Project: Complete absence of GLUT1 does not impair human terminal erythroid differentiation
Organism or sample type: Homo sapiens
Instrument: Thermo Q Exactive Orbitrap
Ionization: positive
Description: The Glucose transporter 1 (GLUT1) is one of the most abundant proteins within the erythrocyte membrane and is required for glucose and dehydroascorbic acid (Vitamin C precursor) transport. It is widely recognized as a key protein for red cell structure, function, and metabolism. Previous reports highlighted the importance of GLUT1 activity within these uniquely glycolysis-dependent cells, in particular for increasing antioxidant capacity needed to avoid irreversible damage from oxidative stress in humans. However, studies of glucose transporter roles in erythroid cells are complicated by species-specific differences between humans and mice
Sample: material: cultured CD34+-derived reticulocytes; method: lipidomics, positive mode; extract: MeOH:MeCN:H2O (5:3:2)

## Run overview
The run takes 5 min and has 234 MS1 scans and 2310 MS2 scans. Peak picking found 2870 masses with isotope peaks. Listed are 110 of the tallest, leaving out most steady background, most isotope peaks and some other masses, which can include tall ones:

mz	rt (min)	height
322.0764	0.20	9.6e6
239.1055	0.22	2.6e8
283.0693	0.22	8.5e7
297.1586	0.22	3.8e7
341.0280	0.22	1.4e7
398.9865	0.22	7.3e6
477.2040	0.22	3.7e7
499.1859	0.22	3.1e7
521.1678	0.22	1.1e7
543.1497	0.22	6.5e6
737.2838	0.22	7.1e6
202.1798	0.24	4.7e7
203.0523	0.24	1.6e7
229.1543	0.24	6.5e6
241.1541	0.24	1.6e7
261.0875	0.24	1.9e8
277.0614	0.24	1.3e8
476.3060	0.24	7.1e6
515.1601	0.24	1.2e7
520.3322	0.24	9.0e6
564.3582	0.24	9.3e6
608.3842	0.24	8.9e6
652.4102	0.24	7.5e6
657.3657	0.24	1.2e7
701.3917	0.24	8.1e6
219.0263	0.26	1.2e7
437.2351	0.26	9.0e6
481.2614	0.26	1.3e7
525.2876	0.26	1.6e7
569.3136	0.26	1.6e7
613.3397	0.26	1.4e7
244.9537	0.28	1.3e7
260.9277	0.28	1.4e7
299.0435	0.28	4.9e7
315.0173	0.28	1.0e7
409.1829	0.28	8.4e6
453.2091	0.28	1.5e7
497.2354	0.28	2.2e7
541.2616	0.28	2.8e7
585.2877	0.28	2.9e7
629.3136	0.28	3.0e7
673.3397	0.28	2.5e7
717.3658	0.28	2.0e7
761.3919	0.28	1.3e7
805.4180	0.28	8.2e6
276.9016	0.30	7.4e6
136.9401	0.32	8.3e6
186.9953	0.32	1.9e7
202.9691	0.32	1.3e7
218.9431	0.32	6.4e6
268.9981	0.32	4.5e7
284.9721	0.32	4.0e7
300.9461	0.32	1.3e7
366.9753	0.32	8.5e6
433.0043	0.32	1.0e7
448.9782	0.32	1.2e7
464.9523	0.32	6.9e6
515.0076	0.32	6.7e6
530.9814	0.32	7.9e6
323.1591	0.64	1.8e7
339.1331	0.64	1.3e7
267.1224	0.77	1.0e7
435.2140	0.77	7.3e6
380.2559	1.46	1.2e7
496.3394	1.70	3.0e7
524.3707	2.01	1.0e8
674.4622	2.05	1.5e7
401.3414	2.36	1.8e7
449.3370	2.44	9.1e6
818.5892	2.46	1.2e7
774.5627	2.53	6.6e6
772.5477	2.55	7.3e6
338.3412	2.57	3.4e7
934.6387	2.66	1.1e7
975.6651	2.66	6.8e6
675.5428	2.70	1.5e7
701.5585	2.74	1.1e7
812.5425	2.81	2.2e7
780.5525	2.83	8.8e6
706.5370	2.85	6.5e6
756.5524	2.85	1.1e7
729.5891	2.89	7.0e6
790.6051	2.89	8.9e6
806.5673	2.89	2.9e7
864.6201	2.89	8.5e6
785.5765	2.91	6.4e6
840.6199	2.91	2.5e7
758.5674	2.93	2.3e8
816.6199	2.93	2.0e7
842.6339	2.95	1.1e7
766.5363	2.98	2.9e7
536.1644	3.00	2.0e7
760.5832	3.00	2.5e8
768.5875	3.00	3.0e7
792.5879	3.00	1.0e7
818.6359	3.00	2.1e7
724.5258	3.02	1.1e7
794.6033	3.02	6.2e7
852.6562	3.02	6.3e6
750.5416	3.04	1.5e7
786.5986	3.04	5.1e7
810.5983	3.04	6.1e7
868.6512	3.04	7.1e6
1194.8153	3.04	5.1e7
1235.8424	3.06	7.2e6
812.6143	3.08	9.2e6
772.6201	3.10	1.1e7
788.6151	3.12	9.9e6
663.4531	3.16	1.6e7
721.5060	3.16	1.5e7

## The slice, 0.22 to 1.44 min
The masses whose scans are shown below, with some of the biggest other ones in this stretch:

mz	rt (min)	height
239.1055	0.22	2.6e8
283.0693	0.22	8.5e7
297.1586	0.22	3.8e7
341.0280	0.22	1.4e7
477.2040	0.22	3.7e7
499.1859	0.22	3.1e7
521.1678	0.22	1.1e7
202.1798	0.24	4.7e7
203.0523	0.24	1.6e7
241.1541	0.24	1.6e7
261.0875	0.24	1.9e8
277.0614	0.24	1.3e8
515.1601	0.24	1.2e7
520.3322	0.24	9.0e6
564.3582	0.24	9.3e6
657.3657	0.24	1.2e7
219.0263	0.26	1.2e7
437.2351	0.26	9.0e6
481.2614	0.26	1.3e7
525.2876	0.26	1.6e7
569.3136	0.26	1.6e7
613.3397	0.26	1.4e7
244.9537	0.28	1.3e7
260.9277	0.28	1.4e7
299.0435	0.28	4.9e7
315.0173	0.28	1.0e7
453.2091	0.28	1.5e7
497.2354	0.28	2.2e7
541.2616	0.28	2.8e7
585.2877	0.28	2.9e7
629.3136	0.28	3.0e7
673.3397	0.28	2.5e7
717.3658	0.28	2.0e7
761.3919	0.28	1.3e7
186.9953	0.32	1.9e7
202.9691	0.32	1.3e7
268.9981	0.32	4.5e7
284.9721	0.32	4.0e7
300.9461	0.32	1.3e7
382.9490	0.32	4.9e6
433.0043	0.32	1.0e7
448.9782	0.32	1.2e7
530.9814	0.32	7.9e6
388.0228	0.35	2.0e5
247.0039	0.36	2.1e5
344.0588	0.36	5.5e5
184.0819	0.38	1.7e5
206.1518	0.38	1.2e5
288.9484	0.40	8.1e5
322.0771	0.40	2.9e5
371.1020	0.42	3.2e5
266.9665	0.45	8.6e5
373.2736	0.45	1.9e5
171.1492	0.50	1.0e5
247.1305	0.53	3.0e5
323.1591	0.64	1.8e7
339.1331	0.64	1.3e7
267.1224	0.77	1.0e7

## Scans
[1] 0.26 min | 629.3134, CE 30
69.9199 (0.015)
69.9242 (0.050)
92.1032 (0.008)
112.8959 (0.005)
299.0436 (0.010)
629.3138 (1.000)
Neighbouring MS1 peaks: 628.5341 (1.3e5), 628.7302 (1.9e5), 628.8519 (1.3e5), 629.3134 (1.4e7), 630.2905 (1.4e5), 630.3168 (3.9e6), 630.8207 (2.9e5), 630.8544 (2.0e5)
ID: Ion formula C26H54KO14+; adduct and structure open. Another ion of the same compound would help confirm this.

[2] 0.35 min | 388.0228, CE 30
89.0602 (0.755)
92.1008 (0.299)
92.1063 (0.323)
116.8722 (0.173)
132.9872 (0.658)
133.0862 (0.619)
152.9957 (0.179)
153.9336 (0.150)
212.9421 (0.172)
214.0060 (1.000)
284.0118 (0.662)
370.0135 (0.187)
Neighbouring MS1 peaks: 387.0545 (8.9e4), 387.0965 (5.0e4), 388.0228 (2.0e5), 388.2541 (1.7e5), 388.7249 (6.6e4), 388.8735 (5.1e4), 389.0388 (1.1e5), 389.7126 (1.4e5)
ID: Precursor loses H2O to 370.0135. No confident formula. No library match.

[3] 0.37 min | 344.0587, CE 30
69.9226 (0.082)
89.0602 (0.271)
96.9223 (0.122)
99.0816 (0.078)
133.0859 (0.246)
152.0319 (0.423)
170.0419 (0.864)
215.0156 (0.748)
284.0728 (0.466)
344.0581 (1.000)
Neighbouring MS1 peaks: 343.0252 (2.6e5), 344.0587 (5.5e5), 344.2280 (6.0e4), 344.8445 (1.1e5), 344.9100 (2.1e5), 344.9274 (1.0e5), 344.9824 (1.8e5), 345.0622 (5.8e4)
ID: C11H15NNaO10+; most likely C11H15NO10 as [M+Na]+. No structure assigned. Likely class: Carboxylic acids and derivatives.
Candidates for C11H15NO10 [M+Na]+, with the chance of each: 9% NC(CCC(=O)OC(CC(=O)O)(CC(=O)O)C(=O)O)C(=O)O; 8% NC(CCC(=O)O)C(=O)OC(CC(=O)O)(CC(=O)O)C(=O)O; 8% O=C(O)CCC(NC(=O)C(O)(CC(=O)O)CC(=O)O)C(=O)O; 7% O=C(O)CCC(NC(=O)CC(O)(CC(=O)O)C(=O)O)C(=O)O; 4% NC(CCC(=O)O)C(=O)OC(=O)CC(O)(CC(=O)O)C(=O)O; 64% other
Fragment ions: m/z 344.0581 C11H15NNaO10+ precursor; m/z 152.0319 C5H7NNaO3+; m/z 133.0859 C6H13O3+; m/z 99.0816 C6H11O+; m/z 89.0602 C4H9O2+

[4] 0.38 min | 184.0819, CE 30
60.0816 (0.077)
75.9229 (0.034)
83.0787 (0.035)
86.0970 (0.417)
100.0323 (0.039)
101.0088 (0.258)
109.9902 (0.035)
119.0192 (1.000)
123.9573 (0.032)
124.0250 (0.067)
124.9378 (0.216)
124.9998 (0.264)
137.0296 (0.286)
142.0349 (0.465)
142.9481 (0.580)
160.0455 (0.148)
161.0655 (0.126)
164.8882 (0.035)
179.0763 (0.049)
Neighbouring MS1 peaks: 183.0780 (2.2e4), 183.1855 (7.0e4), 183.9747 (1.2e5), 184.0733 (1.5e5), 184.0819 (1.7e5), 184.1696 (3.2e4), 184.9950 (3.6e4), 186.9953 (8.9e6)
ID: Precursor loses C3H6 to 142.0349. No confident formula. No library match. The spectrum may be mixed.

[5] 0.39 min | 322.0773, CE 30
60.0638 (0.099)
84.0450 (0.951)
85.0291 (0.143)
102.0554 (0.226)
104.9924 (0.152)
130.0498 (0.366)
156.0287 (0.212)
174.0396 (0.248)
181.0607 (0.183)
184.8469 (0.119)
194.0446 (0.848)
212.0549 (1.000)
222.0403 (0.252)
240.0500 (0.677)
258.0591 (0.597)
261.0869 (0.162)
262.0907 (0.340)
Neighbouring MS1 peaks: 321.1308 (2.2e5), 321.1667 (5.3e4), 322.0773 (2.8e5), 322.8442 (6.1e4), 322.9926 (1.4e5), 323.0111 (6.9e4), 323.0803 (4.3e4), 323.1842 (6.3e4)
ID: Appears at about the same time as scan 3, and together they fit one molecule, C11H15NO10, as [M+Na]+ there and [M+H]+ here. The ion is then C11H16NO10+.
Fragment ions: m/z 222.0403 C10H8NO5+; m/z 194.0446 C9H8NO4+; m/z 174.0396 C6H8NO5+; m/z 130.0498 C5H8NO3+; m/z 102.0554 C4H8NO2+; m/z 85.0291 C4H5O2+; m/z 84.0450 C4H6NO+

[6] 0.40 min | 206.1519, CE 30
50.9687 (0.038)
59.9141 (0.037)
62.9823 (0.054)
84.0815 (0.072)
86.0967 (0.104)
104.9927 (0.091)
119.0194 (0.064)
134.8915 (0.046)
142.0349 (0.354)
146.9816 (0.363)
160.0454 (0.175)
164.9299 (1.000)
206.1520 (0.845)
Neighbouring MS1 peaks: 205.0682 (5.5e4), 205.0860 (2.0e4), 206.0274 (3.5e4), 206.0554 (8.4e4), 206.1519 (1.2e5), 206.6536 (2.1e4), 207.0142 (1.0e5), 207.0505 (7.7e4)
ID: No confident formula. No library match. The spectrum may be mixed.

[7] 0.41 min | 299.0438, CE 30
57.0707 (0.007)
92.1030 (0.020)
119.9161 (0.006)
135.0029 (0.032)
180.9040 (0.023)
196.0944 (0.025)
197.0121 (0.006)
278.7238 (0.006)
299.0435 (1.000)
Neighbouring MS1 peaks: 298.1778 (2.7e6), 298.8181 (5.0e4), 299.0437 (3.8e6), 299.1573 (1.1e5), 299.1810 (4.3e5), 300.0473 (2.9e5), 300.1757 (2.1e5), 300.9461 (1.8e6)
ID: Ion formula probably C8H17KN2NaO4S+. Another ion of the same compound would help confirm this.

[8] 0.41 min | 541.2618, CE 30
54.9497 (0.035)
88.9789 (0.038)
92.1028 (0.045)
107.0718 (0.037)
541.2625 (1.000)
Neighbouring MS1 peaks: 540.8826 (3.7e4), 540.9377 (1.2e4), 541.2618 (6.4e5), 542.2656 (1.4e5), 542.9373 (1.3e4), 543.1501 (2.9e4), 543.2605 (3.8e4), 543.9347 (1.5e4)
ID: Ion formula probably C22H46KO12+. Another ion of the same compound would help confirm this.

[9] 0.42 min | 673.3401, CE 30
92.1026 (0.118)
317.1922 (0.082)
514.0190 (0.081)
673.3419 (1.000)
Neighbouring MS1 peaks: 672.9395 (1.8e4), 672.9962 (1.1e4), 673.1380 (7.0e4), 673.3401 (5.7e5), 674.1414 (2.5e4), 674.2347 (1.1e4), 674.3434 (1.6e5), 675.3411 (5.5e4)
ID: Ion formula probably C28H58KO15+. Another ion of the same compound would help confirm this.

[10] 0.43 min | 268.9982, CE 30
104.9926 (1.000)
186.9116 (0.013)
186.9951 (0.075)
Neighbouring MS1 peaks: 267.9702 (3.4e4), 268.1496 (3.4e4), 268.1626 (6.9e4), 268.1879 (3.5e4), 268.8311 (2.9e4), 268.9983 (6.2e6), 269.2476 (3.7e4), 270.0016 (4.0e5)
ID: Likely salt cluster ion: C6H9O6Na4+.

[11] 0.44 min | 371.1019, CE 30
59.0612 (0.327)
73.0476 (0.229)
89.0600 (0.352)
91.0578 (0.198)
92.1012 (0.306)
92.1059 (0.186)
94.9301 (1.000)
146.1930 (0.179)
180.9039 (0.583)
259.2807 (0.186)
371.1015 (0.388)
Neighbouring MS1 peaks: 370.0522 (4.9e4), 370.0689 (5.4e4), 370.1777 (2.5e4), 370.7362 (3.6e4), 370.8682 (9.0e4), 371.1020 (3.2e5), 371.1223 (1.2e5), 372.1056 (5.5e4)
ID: No confident formula. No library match. The spectrum may be mixed.

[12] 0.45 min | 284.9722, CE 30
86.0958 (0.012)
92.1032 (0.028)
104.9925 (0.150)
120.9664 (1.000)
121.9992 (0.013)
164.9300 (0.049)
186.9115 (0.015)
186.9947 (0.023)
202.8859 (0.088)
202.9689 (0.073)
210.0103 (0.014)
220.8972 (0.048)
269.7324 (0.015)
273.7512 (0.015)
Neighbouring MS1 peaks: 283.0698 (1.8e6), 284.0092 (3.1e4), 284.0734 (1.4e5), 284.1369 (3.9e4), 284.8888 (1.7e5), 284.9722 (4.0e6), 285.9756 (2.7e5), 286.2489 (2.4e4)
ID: Reads as inorganic or metal-containing ion.

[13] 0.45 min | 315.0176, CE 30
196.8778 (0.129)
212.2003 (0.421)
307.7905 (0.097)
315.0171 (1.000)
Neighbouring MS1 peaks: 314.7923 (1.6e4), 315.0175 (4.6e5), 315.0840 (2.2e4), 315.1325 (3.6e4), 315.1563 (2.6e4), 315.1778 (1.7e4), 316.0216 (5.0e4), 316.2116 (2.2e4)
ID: Reads as inorganic or metal-containing ion. A better scan would help confirm this.

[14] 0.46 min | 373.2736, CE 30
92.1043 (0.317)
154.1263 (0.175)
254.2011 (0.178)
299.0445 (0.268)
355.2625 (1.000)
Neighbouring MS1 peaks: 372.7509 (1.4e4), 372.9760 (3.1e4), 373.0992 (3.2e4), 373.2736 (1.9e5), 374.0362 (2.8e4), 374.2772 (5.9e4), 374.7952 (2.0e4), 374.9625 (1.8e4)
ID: Ion formula probably C24H37O3+. A better scan would help confirm this.

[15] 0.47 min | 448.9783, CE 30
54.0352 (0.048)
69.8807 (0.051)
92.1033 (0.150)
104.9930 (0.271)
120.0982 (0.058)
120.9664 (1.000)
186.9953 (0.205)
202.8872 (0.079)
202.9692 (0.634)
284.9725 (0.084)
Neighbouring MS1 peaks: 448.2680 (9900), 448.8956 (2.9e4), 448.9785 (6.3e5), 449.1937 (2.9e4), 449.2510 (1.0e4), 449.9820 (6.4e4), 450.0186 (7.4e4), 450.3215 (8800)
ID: Reads as inorganic or metal-containing ion.

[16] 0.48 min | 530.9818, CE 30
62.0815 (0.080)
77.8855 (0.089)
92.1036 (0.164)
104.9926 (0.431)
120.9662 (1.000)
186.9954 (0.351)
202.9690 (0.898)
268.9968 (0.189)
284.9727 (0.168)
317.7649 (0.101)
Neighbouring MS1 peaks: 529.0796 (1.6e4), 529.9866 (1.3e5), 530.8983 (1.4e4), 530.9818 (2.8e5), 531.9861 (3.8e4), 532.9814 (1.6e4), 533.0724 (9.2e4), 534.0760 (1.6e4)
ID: Reads as inorganic or metal-containing ion.

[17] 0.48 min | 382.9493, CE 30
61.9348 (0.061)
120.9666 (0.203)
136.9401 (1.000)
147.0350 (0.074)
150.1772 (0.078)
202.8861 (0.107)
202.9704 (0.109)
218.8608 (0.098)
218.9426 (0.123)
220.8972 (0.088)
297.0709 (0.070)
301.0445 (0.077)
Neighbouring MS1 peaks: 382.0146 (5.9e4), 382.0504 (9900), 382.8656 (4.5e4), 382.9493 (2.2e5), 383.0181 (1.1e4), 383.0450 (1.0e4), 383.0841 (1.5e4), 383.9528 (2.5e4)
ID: Reads as inorganic or metal-containing ion.

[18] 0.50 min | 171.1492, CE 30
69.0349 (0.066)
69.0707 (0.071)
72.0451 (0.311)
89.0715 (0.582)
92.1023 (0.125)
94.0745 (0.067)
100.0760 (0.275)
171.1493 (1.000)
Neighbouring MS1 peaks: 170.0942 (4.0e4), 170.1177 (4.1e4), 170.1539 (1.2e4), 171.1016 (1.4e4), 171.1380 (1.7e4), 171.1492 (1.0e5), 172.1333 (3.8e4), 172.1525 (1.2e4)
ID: C9H19N2O+; most likely C9H18N2O as [M+H]+. No structure assigned.
Candidates for C9H18N2O [M+H]+, with the chance of each: 22% 3-Cyclohexyl-1,1-dimethylurea, CN(C)C(=O)NC1CCCCC1; 78% other
Fragment ions: m/z 171.1493 C9H19N2O+ precursor; m/z 100.0760 C5H10NO+ loss of C4H9N; m/z 89.0715 C3H9N2O+ loss of C6H10; m/z 72.0451 C3H6NO+ loss of C6H13N; m/z 69.0707 C5H9+

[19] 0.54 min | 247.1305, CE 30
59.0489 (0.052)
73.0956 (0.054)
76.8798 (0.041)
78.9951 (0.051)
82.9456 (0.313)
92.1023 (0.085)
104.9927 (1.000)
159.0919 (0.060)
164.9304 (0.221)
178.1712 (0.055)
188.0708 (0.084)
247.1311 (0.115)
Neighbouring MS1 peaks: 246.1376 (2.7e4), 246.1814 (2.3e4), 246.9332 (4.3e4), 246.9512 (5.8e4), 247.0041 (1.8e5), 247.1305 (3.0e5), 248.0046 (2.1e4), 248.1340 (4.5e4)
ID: No confident formula. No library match. The spectrum may be mixed.

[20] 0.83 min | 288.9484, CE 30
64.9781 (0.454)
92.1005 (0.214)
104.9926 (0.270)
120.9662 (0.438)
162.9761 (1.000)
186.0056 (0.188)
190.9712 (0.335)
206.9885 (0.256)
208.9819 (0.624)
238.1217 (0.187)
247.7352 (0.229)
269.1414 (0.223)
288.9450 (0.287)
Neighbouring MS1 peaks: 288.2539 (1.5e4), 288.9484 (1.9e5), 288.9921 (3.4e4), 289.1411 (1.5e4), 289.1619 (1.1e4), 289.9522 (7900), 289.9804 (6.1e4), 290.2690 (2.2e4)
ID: Ion formula C3H8NaO10P2+; adduct and structure open. A better scan would help confirm this.

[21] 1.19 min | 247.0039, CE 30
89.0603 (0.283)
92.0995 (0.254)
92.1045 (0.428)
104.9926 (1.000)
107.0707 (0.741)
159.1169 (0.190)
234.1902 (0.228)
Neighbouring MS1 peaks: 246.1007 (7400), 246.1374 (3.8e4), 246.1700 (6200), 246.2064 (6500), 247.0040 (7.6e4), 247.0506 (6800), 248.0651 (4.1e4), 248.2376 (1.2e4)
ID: No confident formula. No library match.

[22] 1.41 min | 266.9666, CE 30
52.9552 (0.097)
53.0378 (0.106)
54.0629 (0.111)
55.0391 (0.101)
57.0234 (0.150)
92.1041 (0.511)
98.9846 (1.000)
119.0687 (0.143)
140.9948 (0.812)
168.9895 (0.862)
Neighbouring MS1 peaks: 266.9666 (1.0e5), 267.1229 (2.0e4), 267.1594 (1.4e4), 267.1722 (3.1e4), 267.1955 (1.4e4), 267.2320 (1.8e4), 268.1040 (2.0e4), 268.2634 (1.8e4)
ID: Tentatively 2,3-Bisphosphoglyceric acid, O=C(O)C(COP(=O)(O)O)OP(=O)(O)O (C3H8O10P2, [M+H]+). The spectrum may be mixed.
Candidates for C3H8O10P2 [M+H]+, with the chance of each: 54% 2,3-Bisphosphoglyceric acid, O=C(O)C(COP(=O)(O)O)OP(=O)(O)O; 21% 1,3-Bisphosphoglyceric acid, O=C(OP(=O)(O)O)C(O)COP(=O)(O)O; 25% other
Fragment ions: m/z 168.9895 C3H6O6P+ loss of H3PO4; m/z 140.9948 C2H6O5P+; m/z 98.9846 H4O4P+

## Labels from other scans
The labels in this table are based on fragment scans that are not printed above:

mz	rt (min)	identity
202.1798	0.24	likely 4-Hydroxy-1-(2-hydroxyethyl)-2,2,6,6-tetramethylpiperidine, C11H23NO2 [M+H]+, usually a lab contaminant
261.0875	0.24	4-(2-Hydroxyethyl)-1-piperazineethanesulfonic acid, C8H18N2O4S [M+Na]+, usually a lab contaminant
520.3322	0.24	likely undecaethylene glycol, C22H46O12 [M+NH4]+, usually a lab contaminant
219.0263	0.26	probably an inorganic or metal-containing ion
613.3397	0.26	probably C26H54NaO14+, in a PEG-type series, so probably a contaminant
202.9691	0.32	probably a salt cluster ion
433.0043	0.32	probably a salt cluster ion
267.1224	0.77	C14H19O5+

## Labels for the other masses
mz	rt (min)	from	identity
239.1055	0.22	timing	probably [M+H]+ of the molecule that gives 261.0875 (C8H18N2O4S), usually a lab contaminant
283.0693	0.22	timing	probably [M+2Na-H]+ of the molecule that gives 261.0875 (C8H18N2O4S), usually a lab contaminant
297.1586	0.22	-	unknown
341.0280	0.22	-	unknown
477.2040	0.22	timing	probably [2M+H]+ of the molecule that gives 261.0875 (C8H18N2O4S), usually a lab contaminant
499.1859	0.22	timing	probably [2M+Na]+ of the molecule that gives 261.0875 (C8H18N2O4S), usually a lab contaminant
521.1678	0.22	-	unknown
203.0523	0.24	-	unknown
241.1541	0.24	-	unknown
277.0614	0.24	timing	probably [M+K]+ of the molecule that gives 261.0875 (C8H18N2O4S), usually a lab contaminant
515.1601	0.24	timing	probably [2M+K]+ of the molecule that gives 261.0875 (C8H18N2O4S), usually a lab contaminant
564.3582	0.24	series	likely a PEG-type polymer or detergent, one of a series with steps of C2H4O
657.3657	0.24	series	likely a PEG-type polymer or detergent, one of a series with steps of C2H4O
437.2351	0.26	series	likely a PEG-type polymer or detergent, one of a series with steps of C2H4O
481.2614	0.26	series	likely a PEG-type polymer or detergent, one of a series with steps of C2H4O
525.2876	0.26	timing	probably [M+Na]+ of the molecule that gives 520.3322 (likely undecaethylene glycol), usually a lab contaminant
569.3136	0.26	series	likely a PEG-type polymer or detergent, one of a series with steps of C2H4O
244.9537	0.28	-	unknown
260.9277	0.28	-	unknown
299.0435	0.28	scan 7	tentatively C8H17KN2NaO4S+
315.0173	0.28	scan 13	probably an inorganic or metal-containing ion
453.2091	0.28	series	likely a PEG-type polymer or detergent, one of a series with steps of C2H4O
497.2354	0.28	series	likely a PEG-type polymer or detergent, one of a series with steps of C2H4O
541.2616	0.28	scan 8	tentatively C22H46KO12+, in a PEG-type series, so probably a contaminant
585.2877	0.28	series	likely a PEG-type polymer or detergent, one of a series with steps of C2H4O
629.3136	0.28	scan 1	probably C26H54KO14+, in a PEG-type series, so probably a contaminant
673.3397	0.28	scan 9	tentatively C28H58KO15+, in a PEG-type series, so probably a contaminant
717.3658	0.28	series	likely a PEG-type polymer or detergent, one of a series with steps of C2H4O
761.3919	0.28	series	likely a PEG-type polymer or detergent, one of a series with steps of C2H4O
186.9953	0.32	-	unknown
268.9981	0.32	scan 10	probably a salt cluster ion
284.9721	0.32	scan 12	probably an inorganic or metal-containing ion
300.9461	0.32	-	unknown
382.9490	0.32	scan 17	probably an inorganic or metal-containing ion
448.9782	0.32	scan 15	probably an inorganic or metal-containing ion
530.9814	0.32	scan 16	probably an inorganic or metal-containing ion
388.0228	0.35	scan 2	unknown
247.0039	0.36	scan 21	unknown
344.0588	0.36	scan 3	probably C11H15NO10 [M+Na]+
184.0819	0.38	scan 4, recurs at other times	unknown (perhaps background, or a peak's tail)
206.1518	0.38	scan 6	unknown
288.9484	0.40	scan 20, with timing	probably [M+Na]+ of the molecule that gives 266.9665 (tentatively 2,3-Bisphosphoglyceric acid)
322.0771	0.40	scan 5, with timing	probably [M+H]+ of the molecule that gives 344.0588 (C11H15NO10)
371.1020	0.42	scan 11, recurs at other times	unknown (perhaps background, or a peak's tail)
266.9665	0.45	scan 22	tentatively 2,3-Bisphosphoglyceric acid, C3H8O10P2 [M+H]+ (the spectrum may be mixed)
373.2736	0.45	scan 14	tentatively C24H37O3+
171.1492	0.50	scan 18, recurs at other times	probably C9H18N2O [M+H]+ (perhaps background, or a peak's tail)
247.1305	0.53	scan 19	unknown
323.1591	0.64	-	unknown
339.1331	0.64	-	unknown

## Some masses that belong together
- At 0.24 min, 7 masses probably come from one molecule, 4-(2-Hydroxyethyl)-1-piperazineethanesulfonic acid (C8H18N2O4S), usually a lab contaminant: 261.0875 [M+Na]+, 239.1055 [M+H]+, 277.0614 [M+K]+, 283.0693 [M+2Na-H]+, 477.2040 [2M+H]+, 499.1859 [2M+Na]+ and 515.1601 [2M+K]+.
- At 0.24 min, 2 masses probably come from one molecule, likely undecaethylene glycol (C22H46O12), usually a lab contaminant: 520.3322 [M+NH4]+ and 525.2876 [M+Na]+.
- At 0.36 min, 2 masses probably come from one molecule, C11H15NO10: 344.0588 [M+Na]+ and 322.0771 [M+H]+.
- At 0.45 min, 2 masses probably come from one molecule, tentatively 2,3-Bisphosphoglyceric acid (C3H8O10P2): 266.9665 [M+H]+ and 288.9484 [M+Na]+.